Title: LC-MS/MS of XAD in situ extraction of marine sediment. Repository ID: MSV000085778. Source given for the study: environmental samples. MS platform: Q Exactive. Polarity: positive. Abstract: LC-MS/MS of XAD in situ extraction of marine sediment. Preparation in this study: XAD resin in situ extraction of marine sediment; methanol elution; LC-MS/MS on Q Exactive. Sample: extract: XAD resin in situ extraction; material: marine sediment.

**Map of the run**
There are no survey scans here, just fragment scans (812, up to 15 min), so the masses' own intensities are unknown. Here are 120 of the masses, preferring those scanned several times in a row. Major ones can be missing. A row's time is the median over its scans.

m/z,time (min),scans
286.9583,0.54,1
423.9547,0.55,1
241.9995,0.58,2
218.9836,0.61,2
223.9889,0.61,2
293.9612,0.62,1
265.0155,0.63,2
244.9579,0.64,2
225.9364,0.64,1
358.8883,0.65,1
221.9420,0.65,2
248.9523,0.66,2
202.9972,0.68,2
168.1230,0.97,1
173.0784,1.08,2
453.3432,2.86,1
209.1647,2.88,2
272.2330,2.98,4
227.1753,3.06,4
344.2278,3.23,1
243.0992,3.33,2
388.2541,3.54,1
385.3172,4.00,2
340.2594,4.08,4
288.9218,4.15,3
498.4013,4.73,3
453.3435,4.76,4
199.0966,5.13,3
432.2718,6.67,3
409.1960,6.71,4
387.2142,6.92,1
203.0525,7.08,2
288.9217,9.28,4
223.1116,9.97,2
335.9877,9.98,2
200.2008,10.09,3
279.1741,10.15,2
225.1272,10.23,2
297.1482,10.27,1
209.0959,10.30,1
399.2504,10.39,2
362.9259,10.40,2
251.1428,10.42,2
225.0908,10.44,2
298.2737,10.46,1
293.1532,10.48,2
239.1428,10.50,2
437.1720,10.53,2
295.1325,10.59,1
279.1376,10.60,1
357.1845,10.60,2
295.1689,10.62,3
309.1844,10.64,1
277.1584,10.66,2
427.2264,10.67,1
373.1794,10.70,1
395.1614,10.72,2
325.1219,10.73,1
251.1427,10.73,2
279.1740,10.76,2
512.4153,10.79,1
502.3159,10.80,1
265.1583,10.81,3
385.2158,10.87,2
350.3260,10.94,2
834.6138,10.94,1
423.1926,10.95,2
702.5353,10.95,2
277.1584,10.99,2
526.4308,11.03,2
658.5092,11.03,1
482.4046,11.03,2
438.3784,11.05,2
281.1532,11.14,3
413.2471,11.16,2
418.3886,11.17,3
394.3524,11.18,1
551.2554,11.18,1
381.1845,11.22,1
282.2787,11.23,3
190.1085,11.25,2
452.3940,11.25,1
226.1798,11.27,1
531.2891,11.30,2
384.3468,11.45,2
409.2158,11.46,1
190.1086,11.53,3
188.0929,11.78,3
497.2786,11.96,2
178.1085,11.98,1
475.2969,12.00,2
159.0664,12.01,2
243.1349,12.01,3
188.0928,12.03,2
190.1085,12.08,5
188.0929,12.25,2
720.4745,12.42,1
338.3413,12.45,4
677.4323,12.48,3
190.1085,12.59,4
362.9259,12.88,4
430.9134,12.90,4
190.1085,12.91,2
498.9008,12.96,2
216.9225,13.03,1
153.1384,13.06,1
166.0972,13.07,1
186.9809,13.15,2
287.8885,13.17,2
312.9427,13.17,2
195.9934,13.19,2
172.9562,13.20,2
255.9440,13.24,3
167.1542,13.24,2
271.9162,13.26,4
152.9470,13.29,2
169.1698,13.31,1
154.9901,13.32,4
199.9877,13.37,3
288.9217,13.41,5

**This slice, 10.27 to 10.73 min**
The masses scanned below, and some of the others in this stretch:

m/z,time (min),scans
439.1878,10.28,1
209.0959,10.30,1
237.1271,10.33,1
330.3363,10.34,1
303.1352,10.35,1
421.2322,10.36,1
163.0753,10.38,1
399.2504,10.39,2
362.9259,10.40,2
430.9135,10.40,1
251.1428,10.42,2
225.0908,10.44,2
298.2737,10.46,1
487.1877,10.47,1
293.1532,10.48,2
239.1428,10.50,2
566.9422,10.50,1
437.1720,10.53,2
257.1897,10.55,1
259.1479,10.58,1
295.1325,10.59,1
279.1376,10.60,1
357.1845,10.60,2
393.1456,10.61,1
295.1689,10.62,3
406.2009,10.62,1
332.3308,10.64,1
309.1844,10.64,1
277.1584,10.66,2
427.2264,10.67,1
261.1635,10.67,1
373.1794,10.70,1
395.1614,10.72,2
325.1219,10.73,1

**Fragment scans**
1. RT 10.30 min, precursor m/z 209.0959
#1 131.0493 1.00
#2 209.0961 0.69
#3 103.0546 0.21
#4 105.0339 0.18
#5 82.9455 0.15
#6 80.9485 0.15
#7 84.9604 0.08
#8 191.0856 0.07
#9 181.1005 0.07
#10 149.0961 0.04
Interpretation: [M+H]+ of C15H12O; best candidate, uncertain: Chalcone, O=C(C=Cc1ccccc1)c1ccccc1. Class: Linear 1,3-diarylpropanoids.
Ranked candidates for C15H12O [M+H]+:
Chalcone, O=C(C=Cc1ccccc1)c1ccccc1: 57%
something else: 43%
Assigned peaks:
103.0546 C8H7+ (loss of C7H6O)
105.0339 C7H5O+ (loss of C8H8)
131.0493 C9H7O+ (loss of C6H6)
191.0856 C15H11+ (loss of H2O)
209.0961 C15H13O+ (precursor)

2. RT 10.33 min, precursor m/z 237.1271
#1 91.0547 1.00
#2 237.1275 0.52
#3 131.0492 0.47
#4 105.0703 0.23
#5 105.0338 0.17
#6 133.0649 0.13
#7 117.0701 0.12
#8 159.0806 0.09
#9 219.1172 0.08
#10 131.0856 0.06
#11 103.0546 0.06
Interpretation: The ion is C17H17O+.
Assigned peaks:
91.0547 C7H7+ (loss of C10H10O)
103.0546 C8H7+ (loss of C9H10O)
105.0338 C7H5O+ (loss of C10H12)
105.0703 C8H9+ (loss of C9H8O)
117.0701 C9H9+ (loss of C8H8O)
131.0492 C9H7O+ (loss of C8H10)
131.0856 C10H11+ (loss of C7H6O)
133.0649 C9H9O+ (loss of C8H8)
159.0806 C11H11O+ (loss of C6H6)
219.1172 C17H15+ (loss of H2O)
237.1275 C17H17O+ (precursor)

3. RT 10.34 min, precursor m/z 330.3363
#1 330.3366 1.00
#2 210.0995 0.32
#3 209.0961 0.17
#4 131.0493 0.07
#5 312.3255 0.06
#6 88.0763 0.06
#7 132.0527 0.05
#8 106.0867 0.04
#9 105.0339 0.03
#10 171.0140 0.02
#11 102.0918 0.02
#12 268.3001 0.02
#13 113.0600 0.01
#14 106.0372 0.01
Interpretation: Likely formula C20H40O2 ([M+NH4]+, ion C20H44NO2+).

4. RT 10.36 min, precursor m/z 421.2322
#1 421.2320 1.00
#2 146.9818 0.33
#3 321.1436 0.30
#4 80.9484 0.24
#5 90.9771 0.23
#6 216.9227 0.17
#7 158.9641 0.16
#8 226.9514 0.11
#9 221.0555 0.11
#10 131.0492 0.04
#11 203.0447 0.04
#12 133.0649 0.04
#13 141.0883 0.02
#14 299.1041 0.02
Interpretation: [M+Na]+ of C18H39O7P, probably Tri(butoxyethyl)phosphate, CCCCOCCOP(=O)(OCCOCCCC)OCCOCCCC.

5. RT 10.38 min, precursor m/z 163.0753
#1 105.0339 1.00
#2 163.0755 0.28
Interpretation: The ion is C10H11O2+.
Assigned peaks:
105.0339 C7H5O+ (loss of C3H6O)
163.0755 C10H11O2+ (precursor)

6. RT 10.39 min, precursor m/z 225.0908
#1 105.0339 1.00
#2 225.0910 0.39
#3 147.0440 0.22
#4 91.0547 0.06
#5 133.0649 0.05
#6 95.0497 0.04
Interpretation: [M+H]+ of C15H12O2, probably Dibenzoylmethane, O=C(CC(=O)c1ccccc1)c1ccccc1.
Ranked candidates for C15H12O2 [M+H]+:
Dibenzoylmethane, O=C(CC(=O)c1ccccc1)c1ccccc1: 77%
something else: 23%
Assigned peaks:
91.0547 C7H7+ (loss of C8H6O2)
95.0497 C6H7O+ (loss of C9H6O)
105.0339 C7H5O+ benzoyl
133.0649 C9H9O+ (loss of C6H4O)
147.0440 C9H7O2+ from *C(=O)CC(=O)c1ccccc1
225.0910 C15H13O2+ (precursor)

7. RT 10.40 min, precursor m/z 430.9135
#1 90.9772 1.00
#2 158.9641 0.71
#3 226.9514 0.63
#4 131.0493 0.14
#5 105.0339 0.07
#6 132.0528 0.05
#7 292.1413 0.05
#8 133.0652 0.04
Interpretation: Likely salt cluster ion.

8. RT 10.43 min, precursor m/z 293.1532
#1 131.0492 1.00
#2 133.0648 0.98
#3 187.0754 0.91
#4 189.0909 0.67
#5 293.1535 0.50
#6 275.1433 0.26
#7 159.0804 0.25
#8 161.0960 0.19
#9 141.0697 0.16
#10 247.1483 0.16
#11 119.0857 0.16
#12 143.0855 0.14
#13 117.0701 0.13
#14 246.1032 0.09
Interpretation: The ion is C20H21O2+.
Assigned peaks:
117.0701 C9H9+ (loss of C11H12O2)
119.0857 C9H11+ (loss of C11H10O2)
131.0492 C9H7O+ (loss of C11H14O)
133.0648 C9H9O+ (loss of C11H12O)
141.0697 C11H9+ (loss of C9H12O2)
143.0855 C11H11+ (loss of C9H10O2)
159.0804 C11H11O+ (loss of C9H10O)
161.0960 C11H13O+ (loss of C9H8O)
187.0754 C12H11O2+ (loss of C8H10)
189.0909 C12H13O2+ (loss of C8H8)
247.1483 C19H19+ (loss of CH2O2)
275.1433 C20H19O+ (loss of H2O)
293.1535 C20H21O2+ (precursor)

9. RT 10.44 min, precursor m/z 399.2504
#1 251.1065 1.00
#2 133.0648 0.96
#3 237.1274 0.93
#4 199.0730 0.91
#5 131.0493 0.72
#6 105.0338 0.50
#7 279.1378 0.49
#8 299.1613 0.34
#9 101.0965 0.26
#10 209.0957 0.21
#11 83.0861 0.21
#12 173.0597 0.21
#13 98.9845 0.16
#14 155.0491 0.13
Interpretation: Appears at about the same time as scan 4, and together they fit one molecule, C18H39O7P, as [M+Na]+ there and [M+H]+ here. So this ion is probably C18H40O7P+.
Assigned peaks:
83.0861 C6H11+
98.9845 H4O4P+
101.0965 C6H13O+
105.0338 C7H5O+
131.0493 C9H7O+
133.0648 C9H9O+
199.0730 C6H16O5P+

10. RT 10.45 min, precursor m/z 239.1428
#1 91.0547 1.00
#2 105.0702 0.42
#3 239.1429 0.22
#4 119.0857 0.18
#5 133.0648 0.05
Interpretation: The ion is C17H19O+.
Assigned peaks:
91.0547 C7H7+ (loss of C10H12O)
105.0702 C8H9+ (loss of C9H10O)
119.0857 C9H11+ (loss of C8H8O)
133.0648 C9H9O+ (loss of C8H10)
239.1429 C17H19O+ (precursor)

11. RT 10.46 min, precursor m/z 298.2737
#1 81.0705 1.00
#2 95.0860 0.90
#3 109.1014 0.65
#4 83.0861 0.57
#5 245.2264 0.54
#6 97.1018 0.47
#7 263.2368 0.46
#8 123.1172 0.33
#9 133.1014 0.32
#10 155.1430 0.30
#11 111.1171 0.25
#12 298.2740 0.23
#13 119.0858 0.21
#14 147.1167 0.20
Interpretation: The ion is C18H36NO2+. Class: Fatty Acyls.
Assigned peaks:
81.0705 C6H9+
83.0861 C6H11+
95.0860 C7H11+
97.1018 C7H13+
109.1014 C8H13+ (loss of C10H23NO2)
111.1171 C8H15+ (loss of C10H21NO2)
119.0858 C9H11+
123.1172 C9H15+ (loss of C9H21NO2)
133.1014 C10H13+
147.1167 C11H15+
155.1430 C10H19O+ (loss of C8H17NO)
245.2264 C18H29+ (loss of 2 H2O + NH3)
298.2740 C18H36NO2+ (precursor)

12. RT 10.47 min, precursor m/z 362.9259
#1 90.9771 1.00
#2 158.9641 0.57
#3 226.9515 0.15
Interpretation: Likely salt cluster ion.

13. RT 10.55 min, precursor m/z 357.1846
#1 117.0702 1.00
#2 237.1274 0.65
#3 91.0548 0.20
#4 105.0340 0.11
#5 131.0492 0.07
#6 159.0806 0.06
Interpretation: The ion is C25H25O2+.
Assigned peaks:
91.0548 C7H7+
105.0340 C7H5O+
117.0702 C9H9+
131.0492 C9H7O+
159.0806 C11H11O+ (loss of C14H14O)
237.1274 C17H17O+ (loss of C8H8O)

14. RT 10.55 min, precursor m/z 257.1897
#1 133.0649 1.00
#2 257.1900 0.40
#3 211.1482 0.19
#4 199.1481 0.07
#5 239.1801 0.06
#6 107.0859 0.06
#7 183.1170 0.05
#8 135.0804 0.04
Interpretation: The ion is C18H25O+.
Assigned peaks:
107.0859 C8H11+ (loss of C10H14O)
133.0649 C9H9O+ (loss of C9H16)
135.0804 C9H11O+ (loss of C9H14)
183.1170 C14H15+ (loss of C4H10O)
199.1481 C15H19+ (loss of C3H6O)
211.1482 C16H19+ (loss of C2H6O)
239.1801 C18H23+ (loss of H2O)
257.1900 C18H25O+ (precursor)

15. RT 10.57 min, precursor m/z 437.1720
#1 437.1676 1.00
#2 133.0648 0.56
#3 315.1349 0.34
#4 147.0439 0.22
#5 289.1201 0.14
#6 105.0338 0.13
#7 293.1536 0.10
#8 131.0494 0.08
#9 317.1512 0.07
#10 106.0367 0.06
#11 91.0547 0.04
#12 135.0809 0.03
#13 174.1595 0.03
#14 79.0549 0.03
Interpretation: Low-mass fragments fit 135.0809 C9H11O+, 133.0648 C9H9O+, 91.0547 C7H7+. No formula scored well. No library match.

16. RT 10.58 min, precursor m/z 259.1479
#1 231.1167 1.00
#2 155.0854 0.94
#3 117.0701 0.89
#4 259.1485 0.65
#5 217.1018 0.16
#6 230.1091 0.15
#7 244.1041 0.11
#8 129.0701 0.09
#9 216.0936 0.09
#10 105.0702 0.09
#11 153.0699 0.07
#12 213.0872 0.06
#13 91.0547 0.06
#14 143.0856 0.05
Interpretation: The ion is C20H19+.
Assigned peaks:
91.0547 C7H7+ (loss of C13H12)
105.0702 C8H9+ (loss of C12H10)
117.0701 C9H9+ (loss of C11H10)
129.0701 C10H9+ (loss of C10H10)
143.0856 C11H11+ (loss of C9H8)
153.0699 C12H9+ (loss of C8H10)
155.0854 C12H11+ (loss of C8H8)
217.1018 C17H13+ (loss of C3H6)
230.1091 C18H14+•
231.1167 C18H15+ (loss of C2H4)
259.1485 C20H19+ (precursor)

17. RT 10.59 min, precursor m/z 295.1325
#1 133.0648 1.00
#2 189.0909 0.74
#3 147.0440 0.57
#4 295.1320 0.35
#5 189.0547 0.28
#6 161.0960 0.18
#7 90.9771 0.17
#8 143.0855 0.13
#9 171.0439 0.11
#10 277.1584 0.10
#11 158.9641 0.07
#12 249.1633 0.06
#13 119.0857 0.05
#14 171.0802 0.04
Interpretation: The ion is C19H19O3+.
Assigned peaks:
119.0857 C9H11+ (loss of C10H8O3)
133.0648 C9H9O+ (loss of C10H10O2)
143.0855 C11H11+ (loss of C8H8O3)
147.0440 C9H7O2+ (loss of C10H12O)
161.0960 C11H13O+ (loss of C8H6O2)
171.0439 C11H7O2+ (loss of C8H12O)
171.0802 C12H11O+ (loss of C7H8O2)
189.0547 C11H9O3+ (loss of C8H10)
189.0909 C12H13O2+ (loss of C7H6O)
295.1320 C19H19O3+ (precursor)

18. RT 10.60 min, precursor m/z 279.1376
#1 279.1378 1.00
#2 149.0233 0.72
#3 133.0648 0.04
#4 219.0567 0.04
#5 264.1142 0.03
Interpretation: Low-mass fragments fit 133.0648 C9H9O+. Formula candidates: C11H23N2O4S+, score 0.09. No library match.

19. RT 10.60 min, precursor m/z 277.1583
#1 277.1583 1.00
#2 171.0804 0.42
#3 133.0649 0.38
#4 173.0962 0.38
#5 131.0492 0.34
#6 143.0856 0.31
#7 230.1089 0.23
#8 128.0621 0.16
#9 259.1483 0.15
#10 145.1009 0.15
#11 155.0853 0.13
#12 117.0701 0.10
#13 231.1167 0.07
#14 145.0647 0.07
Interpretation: Ion formula probably C20H21O+.
Assigned peaks:
117.0701 C9H9+ (loss of C11H12O)
128.0621 C10H8+•
131.0492 C9H7O+ (loss of C11H14)
133.0649 C9H9O+ (loss of C11H12)
143.0856 C11H11+ (loss of C9H10O)
145.0647 C10H9O+ (loss of C10H12)
145.1009 C11H13+ (loss of C9H8O)
155.0853 C12H11+ (loss of C8H10O)
171.0804 C12H11O+ (loss of C8H10)
173.0962 C12H13O+ (loss of C8H8)
230.1089 C18H14+•
231.1167 C18H15+ (loss of C2H6O)
259.1483 C20H19+ (loss of H2O)
277.1583 C20H21O+ (precursor)

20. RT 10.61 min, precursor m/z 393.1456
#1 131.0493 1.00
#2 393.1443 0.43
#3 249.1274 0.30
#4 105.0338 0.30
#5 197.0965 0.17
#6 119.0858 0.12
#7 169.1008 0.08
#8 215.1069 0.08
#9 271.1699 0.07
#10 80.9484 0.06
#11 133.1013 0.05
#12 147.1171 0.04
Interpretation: Low-mass fragments fit 133.1013 C10H13+, 119.0858 C9H11+. Formula candidates: C20H26O6P+, score 0.29. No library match.

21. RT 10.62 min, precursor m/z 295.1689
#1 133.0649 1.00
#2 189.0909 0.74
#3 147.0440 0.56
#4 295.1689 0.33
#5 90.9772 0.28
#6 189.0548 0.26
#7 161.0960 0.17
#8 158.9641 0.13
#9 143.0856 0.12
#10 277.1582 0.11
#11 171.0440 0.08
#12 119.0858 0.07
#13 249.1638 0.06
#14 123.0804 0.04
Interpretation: [M+H]+ of C20H22O2; best candidate, uncertain: 1,4-bis(4-ethylphenyl)butane-1,4-dione, CCc1ccc(C(=O)CCC(=O)c2ccc(CC)cc2)cc1.
Ranked candidates for C20H22O2 [M+H]+:
1,4-bis(4-ethylphenyl)butane-1,4-dione, CCc1ccc(C(=O)CCC(=O)c2ccc(CC)cc2)cc1: 66%
something else: 34%
Assigned peaks:
119.0858 C9H11+ (loss of C11H12O2)
123.0804 C8H11O+ (loss of C12H12O)
133.0649 C9H9O+ (loss of C11H14O)
143.0856 C11H11+ (loss of C9H12O2)
147.0440 C9H7O2+ (loss of C11H16)
161.0960 C11H13O+ (loss of C9H10O)
171.0440 C11H7O2+ (loss of C9H16)
189.0909 C12H13O2+ (loss of C8H10)
249.1638 C19H21+ (loss of CH2O2)
295.1689 C20H23O2+ (precursor)

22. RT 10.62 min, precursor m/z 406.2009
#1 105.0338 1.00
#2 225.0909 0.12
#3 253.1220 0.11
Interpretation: Likely formula C25H24O4 ([M+NH4]+, ion C25H28NO4+). Class: Depsides and depsidones.
Assigned peaks:
105.0338 C7H5O+
225.0909 C15H13O2+ (loss of C10H15NO2)

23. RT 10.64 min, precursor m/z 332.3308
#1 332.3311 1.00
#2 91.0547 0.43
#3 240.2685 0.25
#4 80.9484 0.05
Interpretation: [M]+ of C23H42N: Benzyl-dimethyl-tetradecylammonium, CCCCCCCCCCCCCC[N+](C)(C)Cc1ccccc1, or an isomer much like it. Class: Benzene and substituted derivatives.
Assigned peaks:
91.0547 C7H7+
240.2685 C16H34N+ (loss of C7H8)
332.3311 C23H42N+ (precursor)

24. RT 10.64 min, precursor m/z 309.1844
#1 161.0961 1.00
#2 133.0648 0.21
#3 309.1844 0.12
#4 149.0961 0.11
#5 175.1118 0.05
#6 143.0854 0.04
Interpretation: Likely formula C21H24O2 ([M+H]+, ion C21H25O2+). Class: Organooxygen compounds.
Assigned peaks:
133.0648 C9H9O+ (loss of C12H16O)
143.0854 C11H11+ (loss of C10H14O2)
149.0961 C10H13O+ (loss of C11H12O)
161.0961 C11H13O+ (loss of C10H12O)
175.1118 C12H15O+ (loss of C9H10O)
309.1844 C21H25O2+ (precursor)

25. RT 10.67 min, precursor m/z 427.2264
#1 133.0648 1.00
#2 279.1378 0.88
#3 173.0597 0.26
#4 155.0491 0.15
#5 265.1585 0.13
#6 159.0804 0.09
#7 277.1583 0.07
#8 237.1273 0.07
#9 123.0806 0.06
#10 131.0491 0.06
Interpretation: Low-mass fragments fit 133.0648 C9H9O+, 131.0491 C9H7O+, 123.0806 C8H11O+. Formula candidates: C21H35N2O5S+, score 0.14. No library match.

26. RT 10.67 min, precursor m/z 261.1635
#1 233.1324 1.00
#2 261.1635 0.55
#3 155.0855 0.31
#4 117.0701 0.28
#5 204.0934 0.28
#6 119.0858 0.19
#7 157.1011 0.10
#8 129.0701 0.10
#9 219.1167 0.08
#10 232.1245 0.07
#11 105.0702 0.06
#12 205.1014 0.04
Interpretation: The ion is C20H21+.
Assigned peaks:
105.0702 C8H9+ (loss of C12H12)
117.0701 C9H9+ (loss of C11H12)
119.0858 C9H11+ (loss of C11H10)
129.0701 C10H9+ (loss of C10H12)
155.0855 C12H11+ (loss of C8H10)
157.1011 C12H13+ (loss of C8H8)
204.0934 C16H12+•
205.1014 C16H13+ (loss of C4H8)
219.1167 C17H15+ (loss of C3H6)
233.1324 C18H17+ (loss of C2H4)
261.1635 C20H21+ (precursor)

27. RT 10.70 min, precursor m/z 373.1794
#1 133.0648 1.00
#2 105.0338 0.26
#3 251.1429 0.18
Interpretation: Ion formula probably C25H25O3+.
Assigned peaks:
105.0338 C7H5O+
133.0648 C9H9O+
251.1429 C18H19O+ (loss of C7H6O2)

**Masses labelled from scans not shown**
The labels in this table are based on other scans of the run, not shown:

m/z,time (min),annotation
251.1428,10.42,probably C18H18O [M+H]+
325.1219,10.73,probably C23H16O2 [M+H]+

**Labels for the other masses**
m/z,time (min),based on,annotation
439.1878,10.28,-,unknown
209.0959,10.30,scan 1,"tentatively Chalcone, C15H12O [M+H]+"
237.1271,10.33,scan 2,C17H17O+
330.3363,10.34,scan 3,probably C20H40O2 [M+NH4]+
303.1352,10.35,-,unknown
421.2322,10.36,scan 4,"likely Tri(butoxyethyl)phosphate, C18H39O7P [M+Na]+, usually a lab contaminant"
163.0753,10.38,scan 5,C10H11O2+
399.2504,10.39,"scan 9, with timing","probably [M+H]+ of the molecule that gives 421.2322 (likely Tri(butoxyethyl)phosphate), usually a lab contaminant"
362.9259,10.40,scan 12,probably a salt cluster ion
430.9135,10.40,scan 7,probably a salt cluster ion
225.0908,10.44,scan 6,"likely Dibenzoylmethane, C15H12O2 [M+H]+"
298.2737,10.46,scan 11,C18H36NO2+
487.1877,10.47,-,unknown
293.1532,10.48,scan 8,C20H21O2+
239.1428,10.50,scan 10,C17H19O+
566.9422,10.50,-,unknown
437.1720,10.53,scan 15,unknown
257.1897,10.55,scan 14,C18H25O+
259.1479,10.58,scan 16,C20H19+
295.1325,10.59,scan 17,C19H19O3+
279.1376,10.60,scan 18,unknown
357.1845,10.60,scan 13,C25H25O2+
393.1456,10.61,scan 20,unknown
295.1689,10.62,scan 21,"tentatively 1,4-bis(4-ethylphenyl)butane-1,4-dione, C20H22O2 [M+H]+"
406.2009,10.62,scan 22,probably C25H24O4 [M+NH4]+
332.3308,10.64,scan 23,"Benzyl-dimethyl-tetradecylammonium or an isomer, C23H42N [M]+, usually a lab contaminant"
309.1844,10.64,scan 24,probably C21H24O2 [M+H]+
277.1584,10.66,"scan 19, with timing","probably [M+H-H2O]+ of the molecule that gives 295.1689 (tentatively 1,4-bis(4-ethylphenyl)butane-1,4-dione)"
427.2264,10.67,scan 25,unknown
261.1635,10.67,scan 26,C20H21+
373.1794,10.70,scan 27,tentatively C25H25O3+
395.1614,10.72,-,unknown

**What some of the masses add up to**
- At 10.36 min, 2 masses probably come from one molecule, likely Tri(butoxyethyl)phosphate (C18H39O7P), usually a lab contaminant: 421.2322 [M+Na]+ and 399.2504 [M+H]+.
- At 10.62 min, 2 masses probably come from one molecule, tentatively 1,4-bis(4-ethylphenyl)butane-1,4-dione (C20H22O2): 295.1689 [M+H]+ and 277.1584 [M+H-H2O]+.